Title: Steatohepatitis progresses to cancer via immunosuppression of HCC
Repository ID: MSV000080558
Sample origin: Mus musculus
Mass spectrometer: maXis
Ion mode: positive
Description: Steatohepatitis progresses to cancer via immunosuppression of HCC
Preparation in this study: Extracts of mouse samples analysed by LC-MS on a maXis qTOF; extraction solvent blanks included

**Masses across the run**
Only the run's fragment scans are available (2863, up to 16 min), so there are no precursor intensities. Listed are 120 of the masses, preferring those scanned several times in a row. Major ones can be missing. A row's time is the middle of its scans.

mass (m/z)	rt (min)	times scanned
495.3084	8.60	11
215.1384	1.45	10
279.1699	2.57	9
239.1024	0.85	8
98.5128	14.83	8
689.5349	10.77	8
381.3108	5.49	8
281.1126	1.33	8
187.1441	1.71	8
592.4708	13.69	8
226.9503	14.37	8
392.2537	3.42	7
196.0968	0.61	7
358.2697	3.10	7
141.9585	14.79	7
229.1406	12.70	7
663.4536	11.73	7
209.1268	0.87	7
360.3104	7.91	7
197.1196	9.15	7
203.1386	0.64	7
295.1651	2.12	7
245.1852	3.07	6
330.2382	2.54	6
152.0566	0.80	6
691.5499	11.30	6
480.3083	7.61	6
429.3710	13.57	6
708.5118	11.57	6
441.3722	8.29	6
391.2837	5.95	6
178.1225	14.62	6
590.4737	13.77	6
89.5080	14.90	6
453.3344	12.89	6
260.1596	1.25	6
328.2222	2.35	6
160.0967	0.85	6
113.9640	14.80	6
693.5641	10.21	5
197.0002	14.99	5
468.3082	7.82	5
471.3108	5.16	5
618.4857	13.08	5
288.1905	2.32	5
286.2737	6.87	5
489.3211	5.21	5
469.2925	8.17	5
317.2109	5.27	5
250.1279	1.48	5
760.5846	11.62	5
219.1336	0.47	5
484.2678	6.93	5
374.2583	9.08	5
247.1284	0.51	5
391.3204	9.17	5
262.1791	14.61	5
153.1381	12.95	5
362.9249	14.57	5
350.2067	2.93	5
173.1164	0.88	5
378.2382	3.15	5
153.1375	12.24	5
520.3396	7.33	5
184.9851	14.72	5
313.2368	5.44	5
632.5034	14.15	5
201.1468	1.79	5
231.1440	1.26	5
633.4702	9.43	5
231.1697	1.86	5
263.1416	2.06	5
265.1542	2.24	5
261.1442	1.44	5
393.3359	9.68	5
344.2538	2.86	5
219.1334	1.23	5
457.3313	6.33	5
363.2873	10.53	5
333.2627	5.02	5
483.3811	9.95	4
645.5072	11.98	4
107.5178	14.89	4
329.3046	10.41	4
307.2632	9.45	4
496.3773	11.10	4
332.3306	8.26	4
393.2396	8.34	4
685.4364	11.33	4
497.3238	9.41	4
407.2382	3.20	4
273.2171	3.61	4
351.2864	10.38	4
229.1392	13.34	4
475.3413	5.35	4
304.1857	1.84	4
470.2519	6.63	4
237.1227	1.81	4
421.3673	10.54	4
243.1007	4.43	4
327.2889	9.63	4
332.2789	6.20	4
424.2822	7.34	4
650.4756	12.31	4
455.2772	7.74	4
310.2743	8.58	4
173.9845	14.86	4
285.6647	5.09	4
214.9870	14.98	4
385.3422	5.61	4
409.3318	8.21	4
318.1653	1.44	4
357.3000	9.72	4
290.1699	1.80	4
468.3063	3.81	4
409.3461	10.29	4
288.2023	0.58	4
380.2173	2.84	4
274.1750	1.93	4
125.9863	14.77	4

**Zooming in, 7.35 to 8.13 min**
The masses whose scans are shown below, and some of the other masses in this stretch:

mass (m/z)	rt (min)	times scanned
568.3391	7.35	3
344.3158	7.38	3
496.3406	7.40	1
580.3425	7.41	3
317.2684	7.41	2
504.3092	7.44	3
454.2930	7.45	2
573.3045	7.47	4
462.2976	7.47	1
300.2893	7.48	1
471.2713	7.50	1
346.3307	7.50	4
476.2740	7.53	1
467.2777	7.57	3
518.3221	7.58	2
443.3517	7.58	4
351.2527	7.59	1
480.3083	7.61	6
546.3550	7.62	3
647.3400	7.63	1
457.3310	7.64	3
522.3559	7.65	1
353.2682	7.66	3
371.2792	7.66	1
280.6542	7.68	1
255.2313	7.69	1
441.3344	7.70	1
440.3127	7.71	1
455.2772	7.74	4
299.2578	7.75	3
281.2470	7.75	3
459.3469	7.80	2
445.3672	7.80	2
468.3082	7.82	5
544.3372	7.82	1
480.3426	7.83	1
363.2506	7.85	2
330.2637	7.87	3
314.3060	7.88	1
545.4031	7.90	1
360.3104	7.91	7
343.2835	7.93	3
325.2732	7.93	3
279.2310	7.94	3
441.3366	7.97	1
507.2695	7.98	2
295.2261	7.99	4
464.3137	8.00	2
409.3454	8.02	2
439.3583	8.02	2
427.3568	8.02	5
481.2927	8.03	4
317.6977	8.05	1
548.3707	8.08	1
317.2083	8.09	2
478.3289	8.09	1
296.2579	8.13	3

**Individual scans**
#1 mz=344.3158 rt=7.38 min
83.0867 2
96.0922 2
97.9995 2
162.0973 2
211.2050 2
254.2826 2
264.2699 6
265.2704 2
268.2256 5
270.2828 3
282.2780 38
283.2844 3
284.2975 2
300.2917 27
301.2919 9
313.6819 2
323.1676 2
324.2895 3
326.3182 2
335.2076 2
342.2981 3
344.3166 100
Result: Ion formula C20H42NO3+; adduct and structure open. This scan alone may not settle the call.

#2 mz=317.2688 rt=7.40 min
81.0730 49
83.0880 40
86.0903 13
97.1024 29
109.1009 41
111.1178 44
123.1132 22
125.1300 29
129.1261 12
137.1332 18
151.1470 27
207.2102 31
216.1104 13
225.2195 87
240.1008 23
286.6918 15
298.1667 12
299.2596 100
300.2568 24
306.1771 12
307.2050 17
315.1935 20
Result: Ion formula C18H37O4+; adduct and structure open.

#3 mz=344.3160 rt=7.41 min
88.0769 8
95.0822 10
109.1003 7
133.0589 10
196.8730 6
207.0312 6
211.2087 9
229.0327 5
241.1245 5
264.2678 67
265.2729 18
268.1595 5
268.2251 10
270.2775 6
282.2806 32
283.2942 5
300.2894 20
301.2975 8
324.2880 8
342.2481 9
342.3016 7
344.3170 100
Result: Ion formula probably C20H42NO3+.

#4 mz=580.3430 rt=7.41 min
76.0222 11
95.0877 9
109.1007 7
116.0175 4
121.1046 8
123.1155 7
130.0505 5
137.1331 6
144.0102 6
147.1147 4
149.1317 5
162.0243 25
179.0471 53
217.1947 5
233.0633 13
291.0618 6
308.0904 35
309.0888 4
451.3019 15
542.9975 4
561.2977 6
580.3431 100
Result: [M+H]+ of C30H49N3O6S; a weak lead is CC(C)=CCCC(C)=CCCC(C)=CCCC(C)=CCSCC(NC(=O)CCC(N)C(=O)O)C(=O)NCC(=O)O or something close to it.
Annotated peaks:
  580.3431 C30H50N3O6S+ (precursor)
  309.0888 C14H17N2O4S+
  291.0618 C13H11N2O6+
  233.0633 C13H13O2S+
  217.1947 C16H25+
  162.0243 C8H6N2S+•
  149.1317 C11H17+
  144.0102 C5H6NO2S+
  137.1331 C10H17+
  130.0505 C5H8NO3+
  109.1007 C8H13+
  76.0222 C2H6NS+

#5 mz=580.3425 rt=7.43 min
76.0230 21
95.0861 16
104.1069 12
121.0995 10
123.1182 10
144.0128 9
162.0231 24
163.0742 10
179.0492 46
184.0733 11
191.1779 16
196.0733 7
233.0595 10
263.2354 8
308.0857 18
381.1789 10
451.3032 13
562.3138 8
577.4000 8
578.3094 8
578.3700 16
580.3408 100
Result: Ion formula probably C30H50N3O6S+. This scan alone may not settle the call.

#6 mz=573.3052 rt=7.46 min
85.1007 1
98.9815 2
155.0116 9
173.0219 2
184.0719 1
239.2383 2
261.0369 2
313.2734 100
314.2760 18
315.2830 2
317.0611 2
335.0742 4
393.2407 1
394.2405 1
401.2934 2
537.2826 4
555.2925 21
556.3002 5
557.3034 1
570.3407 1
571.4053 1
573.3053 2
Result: Likely the lipid LPI 16:0 (C25H49O12P, [M+H]+).
Annotated peaks:
  573.3053 C25H50O12P+ (precursor)
  555.2925 C25H48O11P+ (loss of H2O)
  313.2734 C19H37O3+

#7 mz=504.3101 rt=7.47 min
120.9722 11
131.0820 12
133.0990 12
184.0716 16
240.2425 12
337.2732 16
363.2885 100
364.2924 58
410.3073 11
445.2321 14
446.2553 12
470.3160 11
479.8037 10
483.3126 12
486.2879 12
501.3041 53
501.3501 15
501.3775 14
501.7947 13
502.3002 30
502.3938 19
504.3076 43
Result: Ion formula C25H47NO7P+; adduct and structure open. This scan alone may not settle the call.

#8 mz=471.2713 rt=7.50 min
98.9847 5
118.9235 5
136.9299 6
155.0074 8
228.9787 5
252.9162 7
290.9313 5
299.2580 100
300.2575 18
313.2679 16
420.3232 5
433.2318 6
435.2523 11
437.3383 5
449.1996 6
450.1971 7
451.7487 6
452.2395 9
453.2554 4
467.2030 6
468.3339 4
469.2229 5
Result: Likely the lipid LPG 15:0 (C21H43O9P, [M+H]+).
Annotated peaks:
  299.2580 C18H35O3+
  98.9847 H4O4P+

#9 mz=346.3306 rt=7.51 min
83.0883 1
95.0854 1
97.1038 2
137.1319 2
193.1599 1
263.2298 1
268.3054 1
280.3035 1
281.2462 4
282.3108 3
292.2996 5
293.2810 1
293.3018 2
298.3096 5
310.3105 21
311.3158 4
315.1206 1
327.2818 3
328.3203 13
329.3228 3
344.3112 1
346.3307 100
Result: C20H44NO3+; most likely C20H43NO3 as [M+H]+. No structure assigned.
Annotated peaks:
  346.3307 C20H44NO3+ (precursor)
  328.3203 C20H42NO2+ (loss of H2O)
  310.3105 C20H40NO+ (loss of 2 H2O)
  298.3096 C19H40NO+ (loss of CH4O2)
  292.2996 C20H38N+ (loss of 3 H2O)
  137.1319 C10H17+
  95.0854 C7H11+

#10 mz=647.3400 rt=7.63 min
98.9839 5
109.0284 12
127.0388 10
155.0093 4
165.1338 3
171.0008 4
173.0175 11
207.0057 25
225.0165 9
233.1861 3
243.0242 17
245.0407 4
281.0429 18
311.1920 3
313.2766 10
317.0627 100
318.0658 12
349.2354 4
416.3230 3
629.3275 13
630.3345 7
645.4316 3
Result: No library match. Ranked ion formulas (unconfirmed): C34H48N4NaO7+, score 0.16. Precursor loses H2O to 629.3275. Small ions: 127.0388 C6H7O3+, 109.0284 C6H5O2+.

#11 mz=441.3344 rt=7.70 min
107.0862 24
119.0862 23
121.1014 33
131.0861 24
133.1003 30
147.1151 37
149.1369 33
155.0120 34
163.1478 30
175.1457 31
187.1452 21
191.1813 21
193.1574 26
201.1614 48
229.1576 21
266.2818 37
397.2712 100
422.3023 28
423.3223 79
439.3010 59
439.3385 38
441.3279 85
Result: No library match. Formula: undetermined. Small ions: 163.1478 C12H19+, 133.1003 C10H13+, 131.0861 C10H11+, 121.1014 C9H13+.

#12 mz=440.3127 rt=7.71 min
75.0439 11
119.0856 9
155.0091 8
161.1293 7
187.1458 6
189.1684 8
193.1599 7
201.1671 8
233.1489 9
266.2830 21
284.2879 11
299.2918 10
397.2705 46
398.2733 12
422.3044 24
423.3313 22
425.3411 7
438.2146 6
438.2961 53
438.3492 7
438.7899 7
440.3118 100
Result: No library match. Formula: undetermined. Small ions: 119.0856 C9H11+, 75.0439 C3H7O2+.

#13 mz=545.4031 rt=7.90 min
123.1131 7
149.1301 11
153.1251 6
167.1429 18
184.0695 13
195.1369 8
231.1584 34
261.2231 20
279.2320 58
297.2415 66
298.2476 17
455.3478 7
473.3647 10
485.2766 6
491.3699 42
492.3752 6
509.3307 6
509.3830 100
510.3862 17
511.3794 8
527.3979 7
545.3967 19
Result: Ion formula probably C30H57O8+.
Candidates for C30H56O8 [M+H]+, with the chance of each:
  Cryptocaryol C, CCCCCCCCCCCCCCCC(O)CC(O)CC(O)CC(O)CC(O)CC1OC(=O)C=CC1O (0.19)
  other (0.81)
Annotated peaks:
  509.3830 C30H53O6+ (loss of 2 H2O)
  491.3699 C30H51O5+ (loss of 3 H2O)
  297.2415 C18H33O3+
  279.2320 C18H31O2+
  231.1584 C12H23O4+
  195.1369 C12H19O2+
  167.1429 C11H19O+

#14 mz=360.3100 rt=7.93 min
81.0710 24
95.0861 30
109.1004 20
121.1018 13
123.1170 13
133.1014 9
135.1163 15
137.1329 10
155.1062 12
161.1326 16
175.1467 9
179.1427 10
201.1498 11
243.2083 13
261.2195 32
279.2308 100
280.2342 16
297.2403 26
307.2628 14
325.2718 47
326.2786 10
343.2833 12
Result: C20H42NO4+; most likely C20H38O4 as [M+NH4]+. No structure assigned.
Annotated peaks:
  343.2833 C20H39O4+ (loss of NH3)
  325.2718 C20H37O3+ (loss of H2O + NH3)
  307.2628 C20H35O2+ (loss of 2 H2O + NH3)
  279.2308 C18H31O2+
  179.1427 C12H19O+
  161.1326 C12H17+
  155.1062 C9H15O2+
  137.1329 C10H17+
  135.1163 C10H15+
  133.1014 C10H13+
  123.1170 C9H15+
  121.1018 C9H13+
  109.1004 C8H13+
  95.0861 C7H11+

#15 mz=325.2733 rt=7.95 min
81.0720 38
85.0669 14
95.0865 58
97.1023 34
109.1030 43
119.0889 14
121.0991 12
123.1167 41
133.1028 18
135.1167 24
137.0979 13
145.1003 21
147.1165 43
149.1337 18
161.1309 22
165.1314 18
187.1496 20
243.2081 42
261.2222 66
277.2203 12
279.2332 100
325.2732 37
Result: Ion formula C20H37O3+; adduct and structure open. This scan alone may not settle the call.

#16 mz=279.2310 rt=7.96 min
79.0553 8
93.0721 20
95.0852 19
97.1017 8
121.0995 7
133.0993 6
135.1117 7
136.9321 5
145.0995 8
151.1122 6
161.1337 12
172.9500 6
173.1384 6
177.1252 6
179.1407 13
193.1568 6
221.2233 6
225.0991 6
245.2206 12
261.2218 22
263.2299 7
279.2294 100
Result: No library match. Formula: undetermined. Small ions: 151.1122 C10H15O+, 97.1017 C7H13+, 95.0852 C7H11+.

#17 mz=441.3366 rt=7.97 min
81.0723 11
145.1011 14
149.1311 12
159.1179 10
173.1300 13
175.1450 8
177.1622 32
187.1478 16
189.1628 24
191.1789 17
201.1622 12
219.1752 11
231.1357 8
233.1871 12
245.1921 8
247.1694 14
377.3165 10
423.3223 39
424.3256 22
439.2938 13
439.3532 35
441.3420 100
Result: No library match. Formula: undetermined. Small ions: 145.1011 C11H13+.

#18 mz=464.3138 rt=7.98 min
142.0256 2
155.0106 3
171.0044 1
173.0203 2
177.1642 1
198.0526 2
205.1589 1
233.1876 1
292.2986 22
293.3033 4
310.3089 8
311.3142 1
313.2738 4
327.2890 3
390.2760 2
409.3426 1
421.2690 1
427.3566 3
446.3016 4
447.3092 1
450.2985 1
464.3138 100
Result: A weak lead: LPE O-18:2, C23H46NO6P, [M+H]+.
Annotated peaks:
  464.3138 C23H47NO6P+ (precursor)
  450.2985 C22H45NO6P+ (loss of CH2)
  446.3016 C23H45NO5P+ (loss of H2O)
  421.2690 C21H42O6P+ (loss of C2H5N)
  390.2760 C20H41NO4P+ (loss of C3H6O2)
  327.2890 C20H39O3+
  313.2738 C19H37O3+
  310.3089 C20H40NO+
  292.2986 C20H38N+
  198.0526 C5H13NO5P+
  177.1642 C13H21+
  173.0203 C3H10O6P+
  155.0106 C3H8O5P+
  142.0256 C2H9NO4P+

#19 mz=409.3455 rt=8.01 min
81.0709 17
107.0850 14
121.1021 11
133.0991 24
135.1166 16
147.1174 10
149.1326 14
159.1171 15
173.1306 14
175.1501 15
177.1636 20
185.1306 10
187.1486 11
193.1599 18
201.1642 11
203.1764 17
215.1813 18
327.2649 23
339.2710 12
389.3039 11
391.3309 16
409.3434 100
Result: Ion formula probably C29H45O+. Another ion of the same compound would help confirm this.

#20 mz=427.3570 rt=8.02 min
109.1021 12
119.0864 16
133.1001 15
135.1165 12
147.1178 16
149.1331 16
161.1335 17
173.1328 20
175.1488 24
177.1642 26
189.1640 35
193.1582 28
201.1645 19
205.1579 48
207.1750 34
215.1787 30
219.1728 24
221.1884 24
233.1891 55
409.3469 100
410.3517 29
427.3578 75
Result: Ion formula C29H47O2+; adduct and structure open. This scan alone may not settle the call.
Annotated peaks:
  427.3578 C29H47O2+ (precursor)
  409.3469 C29H45O+ (loss of H2O)
  233.1891 C16H25O+
  215.1787 C16H23+
  205.1579 C14H21O+
  193.1582 C13H21O+
  189.1640 C14H21+
  177.1642 C13H21+
  173.1328 C13H17+
  149.1331 C11H17+
  135.1165 C10H15+
  133.1001 C10H13+

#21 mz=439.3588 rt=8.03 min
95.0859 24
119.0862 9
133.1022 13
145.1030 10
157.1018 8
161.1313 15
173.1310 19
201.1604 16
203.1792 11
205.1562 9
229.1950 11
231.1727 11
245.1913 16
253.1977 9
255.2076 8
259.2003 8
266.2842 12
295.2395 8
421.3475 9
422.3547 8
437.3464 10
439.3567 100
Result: Ion formula probably C30H47O2+. This scan alone may not settle the call.

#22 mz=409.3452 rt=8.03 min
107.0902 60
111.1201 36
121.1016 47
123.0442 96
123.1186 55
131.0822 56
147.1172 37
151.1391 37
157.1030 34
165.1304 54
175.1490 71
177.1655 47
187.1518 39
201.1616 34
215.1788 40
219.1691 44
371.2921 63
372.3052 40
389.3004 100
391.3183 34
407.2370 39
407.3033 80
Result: Ion formula probably C29H45O+. This scan alone may not settle the call. Some main peaks are unassigned, so the spectrum may be mixed.

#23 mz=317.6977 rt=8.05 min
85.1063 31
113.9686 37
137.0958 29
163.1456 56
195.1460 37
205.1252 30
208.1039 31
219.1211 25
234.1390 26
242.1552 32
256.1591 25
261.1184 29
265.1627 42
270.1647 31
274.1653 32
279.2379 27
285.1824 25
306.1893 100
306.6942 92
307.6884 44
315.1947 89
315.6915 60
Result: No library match. Formula: undetermined.

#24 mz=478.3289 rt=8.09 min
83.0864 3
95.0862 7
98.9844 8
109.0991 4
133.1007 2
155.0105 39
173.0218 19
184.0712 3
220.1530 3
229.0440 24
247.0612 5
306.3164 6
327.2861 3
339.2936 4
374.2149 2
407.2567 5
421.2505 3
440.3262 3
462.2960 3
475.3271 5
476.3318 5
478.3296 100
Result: Ion formula probably C24H49NO6P+.
Annotated peaks:
  478.3296 C24H49NO6P+ (precursor)
  462.2960 C23H45NO6P+ (loss of CH4)
  407.2567 C20H40O6P+ (loss of C4H9N)
  306.3164 C21H40N+
  155.0105 C3H8O5P+
  133.1007 C10H13+
  98.9844 H4O4P+
  95.0862 C7H11+
  83.0864 C6H11+

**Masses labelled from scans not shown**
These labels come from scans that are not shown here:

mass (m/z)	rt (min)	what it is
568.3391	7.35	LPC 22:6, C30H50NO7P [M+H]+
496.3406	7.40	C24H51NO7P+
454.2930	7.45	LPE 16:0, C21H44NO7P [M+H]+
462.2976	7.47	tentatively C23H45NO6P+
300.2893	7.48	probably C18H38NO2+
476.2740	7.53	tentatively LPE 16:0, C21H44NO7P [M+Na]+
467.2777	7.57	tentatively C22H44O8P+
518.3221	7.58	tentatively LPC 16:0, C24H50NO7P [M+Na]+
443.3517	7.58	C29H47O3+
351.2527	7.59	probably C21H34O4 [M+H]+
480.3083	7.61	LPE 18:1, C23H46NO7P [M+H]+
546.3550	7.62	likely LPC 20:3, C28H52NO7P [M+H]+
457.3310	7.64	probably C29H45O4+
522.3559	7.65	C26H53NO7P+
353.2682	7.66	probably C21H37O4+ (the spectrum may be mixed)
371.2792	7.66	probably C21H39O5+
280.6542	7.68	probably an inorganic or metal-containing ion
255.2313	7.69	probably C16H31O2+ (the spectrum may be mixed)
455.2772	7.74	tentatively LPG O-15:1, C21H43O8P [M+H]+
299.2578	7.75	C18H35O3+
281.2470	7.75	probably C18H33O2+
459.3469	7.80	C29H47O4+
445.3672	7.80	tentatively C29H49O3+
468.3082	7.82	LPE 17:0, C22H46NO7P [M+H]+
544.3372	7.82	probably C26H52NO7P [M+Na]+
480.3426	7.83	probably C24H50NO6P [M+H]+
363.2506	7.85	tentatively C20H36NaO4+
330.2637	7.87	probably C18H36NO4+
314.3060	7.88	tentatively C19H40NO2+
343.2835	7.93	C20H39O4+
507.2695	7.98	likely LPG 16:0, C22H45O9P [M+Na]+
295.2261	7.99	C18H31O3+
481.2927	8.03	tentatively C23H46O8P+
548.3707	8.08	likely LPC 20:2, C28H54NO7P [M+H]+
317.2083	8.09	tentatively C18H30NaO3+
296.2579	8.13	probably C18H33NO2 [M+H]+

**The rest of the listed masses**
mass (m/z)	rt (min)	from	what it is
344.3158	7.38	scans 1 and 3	probably C20H42NO3+
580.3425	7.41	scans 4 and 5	tentatively CC(C)=CCCC(C)=CCCC(C)=CCCC(C)=CCSCC(NC(=O)CCC(N)C(=O)O)C(=O)NCC(=O)O or an isomer, C30H49N3O6S [M+H]+
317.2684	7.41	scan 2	probably C18H37O4+
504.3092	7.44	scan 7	probably C25H47NO7P+
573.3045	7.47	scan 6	likely LPI 16:0, C25H49O12P [M+H]+
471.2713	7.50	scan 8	likely LPG 15:0, C21H43O9P [M+H]+
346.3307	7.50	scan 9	probably C20H43NO3 [M+H]+
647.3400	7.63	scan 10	unassigned
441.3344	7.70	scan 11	unassigned
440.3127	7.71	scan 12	unassigned
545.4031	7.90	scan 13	tentatively C30H57O8+
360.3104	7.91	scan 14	probably C20H38O4 [M+NH4]+
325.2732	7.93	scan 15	probably C20H37O3+
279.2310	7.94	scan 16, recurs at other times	unassigned (perhaps background, or a peak's tail)
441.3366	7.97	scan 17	unassigned
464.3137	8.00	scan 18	tentatively LPE O-18:2, C23H46NO6P [M+H]+
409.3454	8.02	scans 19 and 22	tentatively C29H45O+
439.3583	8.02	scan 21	tentatively C30H47O2+
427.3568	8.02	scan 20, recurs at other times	probably C29H47O2+ (perhaps background, or a peak's tail)
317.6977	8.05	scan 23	unassigned
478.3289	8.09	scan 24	tentatively C24H49NO6P+